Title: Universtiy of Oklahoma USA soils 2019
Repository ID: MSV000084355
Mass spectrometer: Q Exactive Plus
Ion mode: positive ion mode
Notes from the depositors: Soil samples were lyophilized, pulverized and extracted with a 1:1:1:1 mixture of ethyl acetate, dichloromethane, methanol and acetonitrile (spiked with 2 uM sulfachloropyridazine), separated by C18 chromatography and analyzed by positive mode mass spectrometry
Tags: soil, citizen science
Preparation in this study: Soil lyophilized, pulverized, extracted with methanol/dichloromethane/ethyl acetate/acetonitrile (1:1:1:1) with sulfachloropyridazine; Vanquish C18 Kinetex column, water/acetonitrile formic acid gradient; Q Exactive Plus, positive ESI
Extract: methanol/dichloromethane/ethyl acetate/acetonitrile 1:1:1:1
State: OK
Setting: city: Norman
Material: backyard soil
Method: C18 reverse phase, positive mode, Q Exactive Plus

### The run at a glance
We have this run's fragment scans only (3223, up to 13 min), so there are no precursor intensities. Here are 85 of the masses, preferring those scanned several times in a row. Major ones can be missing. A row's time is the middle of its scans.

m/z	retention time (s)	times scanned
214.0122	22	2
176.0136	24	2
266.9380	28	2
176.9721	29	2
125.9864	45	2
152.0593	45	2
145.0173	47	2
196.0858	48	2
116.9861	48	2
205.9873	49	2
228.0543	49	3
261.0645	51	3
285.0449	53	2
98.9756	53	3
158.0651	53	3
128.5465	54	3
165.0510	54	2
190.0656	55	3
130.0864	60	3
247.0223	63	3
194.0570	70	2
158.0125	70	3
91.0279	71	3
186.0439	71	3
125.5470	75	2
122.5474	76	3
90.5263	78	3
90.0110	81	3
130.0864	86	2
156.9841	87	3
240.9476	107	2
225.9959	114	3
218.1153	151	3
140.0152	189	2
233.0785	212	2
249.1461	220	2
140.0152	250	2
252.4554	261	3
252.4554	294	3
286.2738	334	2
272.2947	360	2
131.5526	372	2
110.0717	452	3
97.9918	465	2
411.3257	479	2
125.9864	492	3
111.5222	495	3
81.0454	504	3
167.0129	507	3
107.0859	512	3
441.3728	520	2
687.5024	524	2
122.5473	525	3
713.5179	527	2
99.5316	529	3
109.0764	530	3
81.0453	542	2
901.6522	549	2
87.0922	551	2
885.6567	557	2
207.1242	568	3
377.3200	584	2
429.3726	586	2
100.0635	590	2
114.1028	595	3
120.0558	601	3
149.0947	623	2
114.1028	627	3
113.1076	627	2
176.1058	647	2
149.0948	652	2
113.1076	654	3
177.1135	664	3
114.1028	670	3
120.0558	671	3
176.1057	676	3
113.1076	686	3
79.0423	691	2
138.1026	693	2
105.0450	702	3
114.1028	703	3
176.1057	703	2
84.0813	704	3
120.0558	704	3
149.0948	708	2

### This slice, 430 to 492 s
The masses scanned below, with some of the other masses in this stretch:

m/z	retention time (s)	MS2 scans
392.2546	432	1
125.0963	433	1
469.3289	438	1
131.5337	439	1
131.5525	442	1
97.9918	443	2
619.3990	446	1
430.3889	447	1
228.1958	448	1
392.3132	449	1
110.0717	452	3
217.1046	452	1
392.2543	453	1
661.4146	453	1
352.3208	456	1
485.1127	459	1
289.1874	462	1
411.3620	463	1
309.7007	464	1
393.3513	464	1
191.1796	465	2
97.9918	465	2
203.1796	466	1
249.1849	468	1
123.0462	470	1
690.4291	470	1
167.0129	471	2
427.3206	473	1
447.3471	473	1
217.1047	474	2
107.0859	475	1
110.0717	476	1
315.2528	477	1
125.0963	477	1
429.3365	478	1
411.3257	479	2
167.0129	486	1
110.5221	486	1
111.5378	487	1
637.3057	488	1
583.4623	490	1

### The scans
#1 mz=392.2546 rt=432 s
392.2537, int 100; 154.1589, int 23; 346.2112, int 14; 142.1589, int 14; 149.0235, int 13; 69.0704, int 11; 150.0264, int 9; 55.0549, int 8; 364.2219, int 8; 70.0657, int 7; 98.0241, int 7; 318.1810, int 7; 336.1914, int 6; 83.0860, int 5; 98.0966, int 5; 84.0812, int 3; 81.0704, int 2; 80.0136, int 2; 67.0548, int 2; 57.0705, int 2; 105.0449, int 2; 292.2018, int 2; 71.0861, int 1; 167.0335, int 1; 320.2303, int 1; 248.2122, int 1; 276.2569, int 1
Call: Small ions: 154.1589 C10H20N+, 142.1589 C9H20N+, 105.0449 C6H5N2+, 98.0966 C6H12N+, 98.0241 C4H4NO2+, 84.0812 C5H10N+, 83.0860 C6H11+, 81.0704 C6H9+, 80.0136 C4H2NO+, 71.0861 C5H11+, 70.0657 C4H8N+, 69.0704 C5H9+, 67.0548 C5H7+, 57.0705 C4H9+. No confident formula. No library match.

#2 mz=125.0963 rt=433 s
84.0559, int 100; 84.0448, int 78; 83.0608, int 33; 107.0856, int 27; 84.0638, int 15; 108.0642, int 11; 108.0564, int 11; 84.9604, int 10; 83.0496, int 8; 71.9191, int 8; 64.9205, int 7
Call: Tentative composition C8H13O+. Possibly formed in the source.

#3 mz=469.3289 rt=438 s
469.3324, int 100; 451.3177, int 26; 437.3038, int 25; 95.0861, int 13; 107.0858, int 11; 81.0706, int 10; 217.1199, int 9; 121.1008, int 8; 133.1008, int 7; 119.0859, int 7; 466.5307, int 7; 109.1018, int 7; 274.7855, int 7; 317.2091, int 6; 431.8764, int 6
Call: Tentative composition C28H46NaO4+. Estimated probability 0.55.
Peaks: m/z 469.3324 precursor; m/z 437.3038 C27H42NaO3+; m/z 317.2091 C18H30NaO3+; m/z 217.1199 C12H18NaO2+; m/z 133.1008 C10H13+; m/z 121.1008 C9H13+; m/z 119.0859 C9H11+; m/z 109.1018 C8H13+; m/z 107.0858 C8H11+; m/z 95.0861 C7H11+; m/z 81.0706 C6H9+

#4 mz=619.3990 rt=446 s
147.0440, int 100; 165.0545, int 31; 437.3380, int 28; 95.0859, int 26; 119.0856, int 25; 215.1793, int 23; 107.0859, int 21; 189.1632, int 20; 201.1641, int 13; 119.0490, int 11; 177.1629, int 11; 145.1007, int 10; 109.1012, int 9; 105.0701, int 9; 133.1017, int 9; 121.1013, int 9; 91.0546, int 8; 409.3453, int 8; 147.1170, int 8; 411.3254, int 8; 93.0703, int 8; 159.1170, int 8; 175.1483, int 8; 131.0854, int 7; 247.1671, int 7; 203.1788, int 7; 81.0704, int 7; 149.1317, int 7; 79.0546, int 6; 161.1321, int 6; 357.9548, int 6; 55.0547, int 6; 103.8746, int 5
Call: [M+H]+ of C39H54O6; a weak lead is 3-O-cis-Coumaroylmaslinic acid, CC1(C)CCC2(C(=O)O)CCC3(C)C(=CCC4C5(C)CC(O)C(OC(=O)C=Cc6ccc(O)cc6)C(C)(C)C5CCC43C)C2C1 or something close to it. Estimated probability 0.51. Class: Prenol lipids.
Structure candidates for C39H54O6 [M+H]+, most likely first: 3-O-cis-Coumaroylmaslinic acid, CC1(C)CCC2(C(=O)O)CCC3(C)C(=CCC4C5(C)CC(O)C(OC(=O)C=Cc6ccc(O)cc6)C(C)(C)C5CCC43C)C2C1 12%; CC1CCC2(C(=O)O)CCC3(C)C(=CCC4C5(C)CC(O)C(OC(=O)C=Cc6ccc(O)cc6)C(C)(C)C5CCC43C)C2C1C 7%; coumaroylhederagenin, CC1(C)CCC2(C(=O)O)CCC3(C)C(=CCC4C5(C)CCC(O)C(C)(COC(=O)C=Cc6ccc(O)cc6)C5CCC43C)C2C1 3%; other 78%
Peaks: m/z 411.3254 C28H43O2+; m/z 215.1793 C16H23+; m/z 201.1641 C15H21+; m/z 189.1632 C14H21+; m/z 175.1483 C13H19+; m/z 165.0545 C9H9O3+; m/z 161.1321 C12H17+; m/z 159.1170 C12H15+; m/z 147.1170 C11H15+; m/z 147.0440 C9H7O2+; m/z 145.1007 C11H13+; m/z 133.1017 C10H13+; m/z 131.0854 C10H11+; m/z 121.1013 C9H13+; m/z 119.0856 C9H11+; m/z 119.0490 C8H7O+; m/z 109.1012 C8H13+; m/z 107.0859 C8H11+; m/z 105.0701 C8H9+; m/z 95.0859 C7H11+; m/z 93.0703 C7H9+; m/z 91.0546 C7H7+; m/z 81.0704 C6H9+; m/z 79.0546 C6H7+; m/z 55.0547 C4H7+

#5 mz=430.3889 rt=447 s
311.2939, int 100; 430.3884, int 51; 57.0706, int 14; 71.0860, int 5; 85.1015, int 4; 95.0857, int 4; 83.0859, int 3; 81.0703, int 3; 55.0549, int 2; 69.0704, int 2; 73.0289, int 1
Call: Composition C25H52NO4+; not identified further.

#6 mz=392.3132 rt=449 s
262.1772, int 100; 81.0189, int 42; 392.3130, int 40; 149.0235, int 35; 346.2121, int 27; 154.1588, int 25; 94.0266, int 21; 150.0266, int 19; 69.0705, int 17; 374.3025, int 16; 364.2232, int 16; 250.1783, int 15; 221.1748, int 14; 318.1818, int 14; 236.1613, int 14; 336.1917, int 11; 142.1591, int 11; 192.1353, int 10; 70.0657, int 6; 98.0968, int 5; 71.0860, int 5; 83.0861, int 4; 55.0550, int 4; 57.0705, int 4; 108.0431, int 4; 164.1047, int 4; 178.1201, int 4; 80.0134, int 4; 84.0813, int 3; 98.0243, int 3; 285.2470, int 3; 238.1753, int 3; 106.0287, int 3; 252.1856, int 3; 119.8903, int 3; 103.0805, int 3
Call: Tentative composition C22H43NNaO3+. Another ion of the same compound would help confirm this.

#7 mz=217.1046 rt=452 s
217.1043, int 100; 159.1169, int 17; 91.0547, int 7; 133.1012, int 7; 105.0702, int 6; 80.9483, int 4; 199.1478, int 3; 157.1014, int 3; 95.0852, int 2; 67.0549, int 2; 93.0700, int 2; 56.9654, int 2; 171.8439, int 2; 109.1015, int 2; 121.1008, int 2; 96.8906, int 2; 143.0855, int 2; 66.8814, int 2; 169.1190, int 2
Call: Formula candidates: C14H17S+ 0.89. Under C14H17S+: fragment formulas: 159.1169 C12H15+, 157.1014 C12H13+, 143.0855 C11H11+, 133.1012 C10H13+, 121.1008 C9H13+, 109.1015 C8H13+, 105.0702 C8H9+, 95.0852 C7H11+, 93.0700 C7H9+, 91.0547 C7H7+, 67.0549 C5H7+. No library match.

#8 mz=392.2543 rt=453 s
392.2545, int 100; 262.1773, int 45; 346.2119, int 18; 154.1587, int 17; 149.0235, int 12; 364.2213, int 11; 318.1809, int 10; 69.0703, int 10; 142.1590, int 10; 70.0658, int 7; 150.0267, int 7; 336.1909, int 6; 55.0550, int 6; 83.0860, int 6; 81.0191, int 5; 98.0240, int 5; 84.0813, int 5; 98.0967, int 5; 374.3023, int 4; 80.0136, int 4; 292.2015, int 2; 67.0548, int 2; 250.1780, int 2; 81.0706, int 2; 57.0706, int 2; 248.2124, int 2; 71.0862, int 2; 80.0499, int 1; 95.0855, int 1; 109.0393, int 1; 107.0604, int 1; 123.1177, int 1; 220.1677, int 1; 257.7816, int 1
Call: Precursor loses C2H6O to 346.2119. Small ions: 142.1590 C9H20N+, 98.0967 C6H12N+, 98.0240 C4H4NO2+, 84.0813 C5H10N+, 83.0860 C6H11+, 80.0136 C4H2NO+, 70.0658 C4H8N+, 69.0703 C5H9+. No confident formula. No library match.

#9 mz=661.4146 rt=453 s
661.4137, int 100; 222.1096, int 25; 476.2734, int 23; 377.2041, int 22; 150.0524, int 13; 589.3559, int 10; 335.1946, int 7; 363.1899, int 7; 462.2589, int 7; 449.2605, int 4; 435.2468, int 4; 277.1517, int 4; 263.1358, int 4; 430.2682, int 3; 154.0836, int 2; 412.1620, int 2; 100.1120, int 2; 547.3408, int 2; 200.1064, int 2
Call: Ion C33H58N4NaO8+, likely [M+Na]+ of C33H58N4O8; structure open. Estimated probability 0.87.
Structure candidates for C33H58N4O8 [M+Na]+, most likely first: Sporidesmolide-I, CC(C)CC1N=C(O)C(C(C)C)N=C(O)C(C(C)C)OC(=O)C(CC(C)C)N(C)C(=O)C(C(C)C)N=C(O)C(C(C)C)OC1=O 16%; CC(C)CC1NC(=O)C(C(C)C)NC(=O)CC(C)COC(=O)C(CC(C)C)N(C)C(=O)C(C(C)C)NC(=O)C(C(C)C)OC1=O 14%; other 70%
Peaks: m/z 661.4137 precursor; m/z 547.3408 C30H47N2O7+; m/z 476.2734 C23H39N3NaO6+; m/z 462.2589 C22H37N3NaO6+; m/z 430.2682 C22H37N3NaO4+; m/z 377.2041 C15H29N4O7+; m/z 363.1899 C17H28N2NaO5+; m/z 335.1946 C16H28N2NaO4+; m/z 277.1517 C10H21N4O5+; m/z 263.1358 C9H19N4O5+; m/z 154.0836 C6H13NNaO2+; m/z 150.0524 C6H9NNaO2+; m/z 100.1120 C6H14N+

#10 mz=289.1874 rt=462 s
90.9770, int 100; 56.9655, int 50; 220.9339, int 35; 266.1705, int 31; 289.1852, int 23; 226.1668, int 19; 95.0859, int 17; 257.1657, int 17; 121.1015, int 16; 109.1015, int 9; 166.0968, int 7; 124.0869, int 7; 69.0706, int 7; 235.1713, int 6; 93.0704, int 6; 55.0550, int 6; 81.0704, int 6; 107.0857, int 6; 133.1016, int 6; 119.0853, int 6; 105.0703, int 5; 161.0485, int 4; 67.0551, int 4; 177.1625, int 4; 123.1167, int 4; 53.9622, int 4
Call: Small ions: 133.1016 C10H13+, 124.0869 C6H10N3+, 121.1015 C9H13+, 119.0853 C9H11+, 109.1015 C8H13+, 107.0857 C8H11+, 105.0703 C8H9+, 95.0859 C7H11+, 93.0704 C7H9+, 81.0704 C6H9+. No confident formula. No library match.

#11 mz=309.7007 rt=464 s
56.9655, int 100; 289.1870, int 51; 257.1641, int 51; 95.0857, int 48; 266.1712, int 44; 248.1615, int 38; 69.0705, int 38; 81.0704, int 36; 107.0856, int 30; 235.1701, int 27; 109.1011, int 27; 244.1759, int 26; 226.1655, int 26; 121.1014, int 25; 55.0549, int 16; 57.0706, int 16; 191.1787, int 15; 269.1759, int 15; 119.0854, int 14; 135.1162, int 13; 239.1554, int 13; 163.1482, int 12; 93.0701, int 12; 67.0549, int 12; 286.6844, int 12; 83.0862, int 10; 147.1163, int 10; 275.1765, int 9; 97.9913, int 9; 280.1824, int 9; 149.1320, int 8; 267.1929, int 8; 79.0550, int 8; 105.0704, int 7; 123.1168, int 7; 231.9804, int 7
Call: Small ions: 109.1011 C8H13+, 107.0856 C8H11+, 105.0704 C8H9+, 95.0857 C7H11+, 93.0701 C7H9+, 83.0862 C6H11+, 81.0704 C6H9+, 69.0705 C5H9+, 67.0549 C5H7+, 55.0549 C4H7+. No confident formula. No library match.

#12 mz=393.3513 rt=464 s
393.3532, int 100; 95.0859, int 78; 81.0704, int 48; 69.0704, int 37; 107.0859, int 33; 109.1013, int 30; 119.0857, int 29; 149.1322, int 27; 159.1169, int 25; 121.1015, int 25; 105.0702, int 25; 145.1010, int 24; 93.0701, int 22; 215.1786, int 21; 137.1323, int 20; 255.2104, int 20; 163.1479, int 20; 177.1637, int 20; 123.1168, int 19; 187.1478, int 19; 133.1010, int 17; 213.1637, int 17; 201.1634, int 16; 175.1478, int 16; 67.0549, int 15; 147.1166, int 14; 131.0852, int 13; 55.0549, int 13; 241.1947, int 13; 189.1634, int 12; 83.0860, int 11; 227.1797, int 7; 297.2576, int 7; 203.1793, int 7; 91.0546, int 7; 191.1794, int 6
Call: Tentative composition C29H45+. Estimated probability 0.74.
Peaks: m/z 393.3532 precursor; m/z 297.2576 C22H33+; m/z 255.2104 C19H27+; m/z 241.1947 C18H25+; m/z 227.1797 C17H23+; m/z 213.1637 C16H21+; m/z 203.1793 C15H23+; m/z 201.1634 C15H21+; m/z 191.1794 C14H23+; m/z 189.1634 C14H21+; m/z 187.1478 C14H19+; m/z 177.1637 C13H21+; m/z 175.1478 C13H19+; m/z 163.1479 C12H19+; m/z 159.1169 C12H15+; m/z 149.1322 C11H17+; m/z 147.1166 C11H15+; m/z 145.1010 C11H13+; m/z 137.1323 C10H17+; m/z 133.1010 C10H13+; m/z 131.0852 C10H11+; m/z 123.1168 C9H15+; m/z 121.1015 C9H13+; m/z 119.0857 C9H11+; m/z 109.1013 C8H13+; m/z 107.0859 C8H11+; m/z 105.0702 C8H9+; m/z 95.0859 C7H11+; m/z 93.0701 C7H9+; m/z 91.0546 C7H7+; m/z 83.0860 C6H11+; m/z 81.0704 C6H9+; m/z 69.0704 C5H9+; m/z 67.0549 C5H7+; m/z 55.0549 C4H7+

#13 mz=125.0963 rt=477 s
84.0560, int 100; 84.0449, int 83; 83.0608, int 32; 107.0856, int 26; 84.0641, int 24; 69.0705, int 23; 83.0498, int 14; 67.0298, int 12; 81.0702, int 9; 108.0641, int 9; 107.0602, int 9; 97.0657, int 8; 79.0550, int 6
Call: Tentative composition C8H13O+. Possibly formed in the source.

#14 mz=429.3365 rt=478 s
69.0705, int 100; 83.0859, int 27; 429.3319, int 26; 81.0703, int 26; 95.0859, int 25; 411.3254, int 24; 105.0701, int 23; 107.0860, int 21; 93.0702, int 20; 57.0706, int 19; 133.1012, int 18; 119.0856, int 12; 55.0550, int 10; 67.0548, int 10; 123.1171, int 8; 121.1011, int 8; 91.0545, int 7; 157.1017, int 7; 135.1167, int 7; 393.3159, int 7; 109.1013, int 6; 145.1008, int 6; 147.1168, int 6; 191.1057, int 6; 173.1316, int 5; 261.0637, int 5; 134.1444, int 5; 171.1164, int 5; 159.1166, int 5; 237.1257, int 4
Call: Level 3: C28H44O3 | [M+H]+ | Ergosterol peroxide or isomer | CC(C)C(C)C=CC(C)C1CCC2C1(C)CCC1C23C=CC2(CC(O)CCC12C)OO3.
Peaks: m/z 411.3254 C28H43O2+; m/z 393.3159 C28H41O+; m/z 171.1164 C13H15+; m/z 159.1166 C12H15+; m/z 157.1017 C12H13+; m/z 147.1168 C11H15+; m/z 145.1008 C11H13+; m/z 135.1167 C10H15+; m/z 133.1012 C10H13+; m/z 123.1171 C9H15+; m/z 121.1011 C9H13+; m/z 119.0856 C9H11+; m/z 109.1013 C8H13+; m/z 107.0860 C8H11+; m/z 105.0701 C8H9+; m/z 95.0859 C7H11+; m/z 93.0702 C7H9+; m/z 91.0545 C7H7+; m/z 83.0859 C6H11+; m/z 81.0703 C6H9+; m/z 69.0705 C5H9+; m/z 67.0548 C5H7+; m/z 57.0706 C4H9+; m/z 55.0550 C4H7+

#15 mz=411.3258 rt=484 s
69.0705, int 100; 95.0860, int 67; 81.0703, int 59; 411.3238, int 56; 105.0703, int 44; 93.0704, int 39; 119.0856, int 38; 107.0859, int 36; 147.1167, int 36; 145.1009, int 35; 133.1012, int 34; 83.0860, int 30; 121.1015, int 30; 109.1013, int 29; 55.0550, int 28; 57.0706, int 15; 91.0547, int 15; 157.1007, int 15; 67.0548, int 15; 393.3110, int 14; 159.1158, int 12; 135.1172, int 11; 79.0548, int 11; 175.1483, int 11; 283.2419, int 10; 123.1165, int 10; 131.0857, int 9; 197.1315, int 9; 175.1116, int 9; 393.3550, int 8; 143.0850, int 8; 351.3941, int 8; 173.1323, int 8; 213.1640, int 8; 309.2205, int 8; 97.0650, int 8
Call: Elutes with scan 14, and together they fit one molecule, C28H44O3, as [M+H]+ there and [M+H-H2O]+ here. From this scan alone: Formula candidates: C28H43O2+ 0.86. Under C28H43O2+: fragments: 283.2419 C21H31+, 213.1640 C16H21+, 175.1483 C13H19+, 175.1116 C12H15O+, 173.1323 C13H17+, 157.1007 C12H13+, 147.1167 C11H15+, 145.1009 C11H13+, 143.0850 C11H11+, 135.1172 C10H15+, 133.1012 C10H13+, 131.0857 C10H11+, 123.1165 C9H15+, 121.1015 C9H13+, 119.0856 C9H11+, 109.1013 C8H13+, 107.0859 C8H11+, 105.0703 C8H9+, 97.0650 C6H9O+, 95.0860 C7H11+, 93.0704 C7H9+, 91.0547 C7H7+, 83.0860 C6H11+, 81.0703 C6H9+, 79.0548 C6H7+, 69.0705 C5H9+, 67.0548 C5H7+, 57.0706 C4H9+, 55.0550 C4H7+. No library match.

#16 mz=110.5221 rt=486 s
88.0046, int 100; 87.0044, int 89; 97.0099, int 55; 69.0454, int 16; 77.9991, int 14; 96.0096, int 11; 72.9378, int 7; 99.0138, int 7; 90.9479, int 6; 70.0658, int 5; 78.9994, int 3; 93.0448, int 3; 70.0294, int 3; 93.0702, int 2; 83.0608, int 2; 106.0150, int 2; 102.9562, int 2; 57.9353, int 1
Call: No confident formula. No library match.

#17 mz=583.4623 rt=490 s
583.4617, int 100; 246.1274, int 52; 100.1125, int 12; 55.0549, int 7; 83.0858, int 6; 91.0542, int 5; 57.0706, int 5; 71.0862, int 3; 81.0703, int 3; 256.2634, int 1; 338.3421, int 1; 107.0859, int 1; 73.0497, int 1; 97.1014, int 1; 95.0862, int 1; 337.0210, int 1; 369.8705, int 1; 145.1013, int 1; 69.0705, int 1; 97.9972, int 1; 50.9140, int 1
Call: Small ions: 100.1125 C6H14N+, 91.0542 C7H7+, 83.0858 C6H11+, 81.0703 C6H9+, 71.0862 C5H11+, 55.0549 C4H7+. No confident formula. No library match.

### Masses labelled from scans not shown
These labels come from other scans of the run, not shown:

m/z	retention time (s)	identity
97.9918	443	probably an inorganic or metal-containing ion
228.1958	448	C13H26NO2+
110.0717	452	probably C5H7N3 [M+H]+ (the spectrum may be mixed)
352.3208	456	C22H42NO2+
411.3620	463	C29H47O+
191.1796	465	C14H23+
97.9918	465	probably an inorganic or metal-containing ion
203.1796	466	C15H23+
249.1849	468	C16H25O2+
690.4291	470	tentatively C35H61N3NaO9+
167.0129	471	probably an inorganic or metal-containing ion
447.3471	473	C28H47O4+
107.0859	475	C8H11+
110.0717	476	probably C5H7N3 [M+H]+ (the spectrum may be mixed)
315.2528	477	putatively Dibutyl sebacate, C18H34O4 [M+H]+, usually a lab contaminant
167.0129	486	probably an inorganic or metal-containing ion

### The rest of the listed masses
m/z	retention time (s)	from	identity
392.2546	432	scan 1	unknown
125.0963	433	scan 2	tentatively C8H13O+
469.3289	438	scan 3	tentatively C28H46NaO4+
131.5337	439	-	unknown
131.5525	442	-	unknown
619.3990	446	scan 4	tentatively 3-O-cis-Coumaroylmaslinic acid or an isomer, C39H54O6 [M+H]+
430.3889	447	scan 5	probably C25H52NO4+
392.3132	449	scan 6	tentatively C22H43NNaO3+
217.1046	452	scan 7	unknown
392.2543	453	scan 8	unknown
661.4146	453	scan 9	probably C33H58N4O8 [M+Na]+
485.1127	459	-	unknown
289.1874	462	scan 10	unknown
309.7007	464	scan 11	unknown
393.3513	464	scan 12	tentatively C29H45+
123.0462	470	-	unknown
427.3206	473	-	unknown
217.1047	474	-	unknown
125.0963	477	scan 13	tentatively C8H13O+
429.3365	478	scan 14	tentatively Ergosterol peroxide or an isomer, C28H44O3 [M+H]+
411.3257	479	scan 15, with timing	probably [M+H-H2O]+ of the molecule that gives 429.3365 (tentatively Ergosterol peroxide or an isomer)
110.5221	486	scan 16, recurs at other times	unknown (perhaps background, or a peak's tail)
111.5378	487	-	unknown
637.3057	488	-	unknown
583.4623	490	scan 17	unknown

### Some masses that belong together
- At 478 s, 2 masses probably come from one molecule, tentatively Ergosterol peroxide or an isomer (C28H44O3): 429.3365 [M+H]+ and 411.3257 [M+H-H2O]+.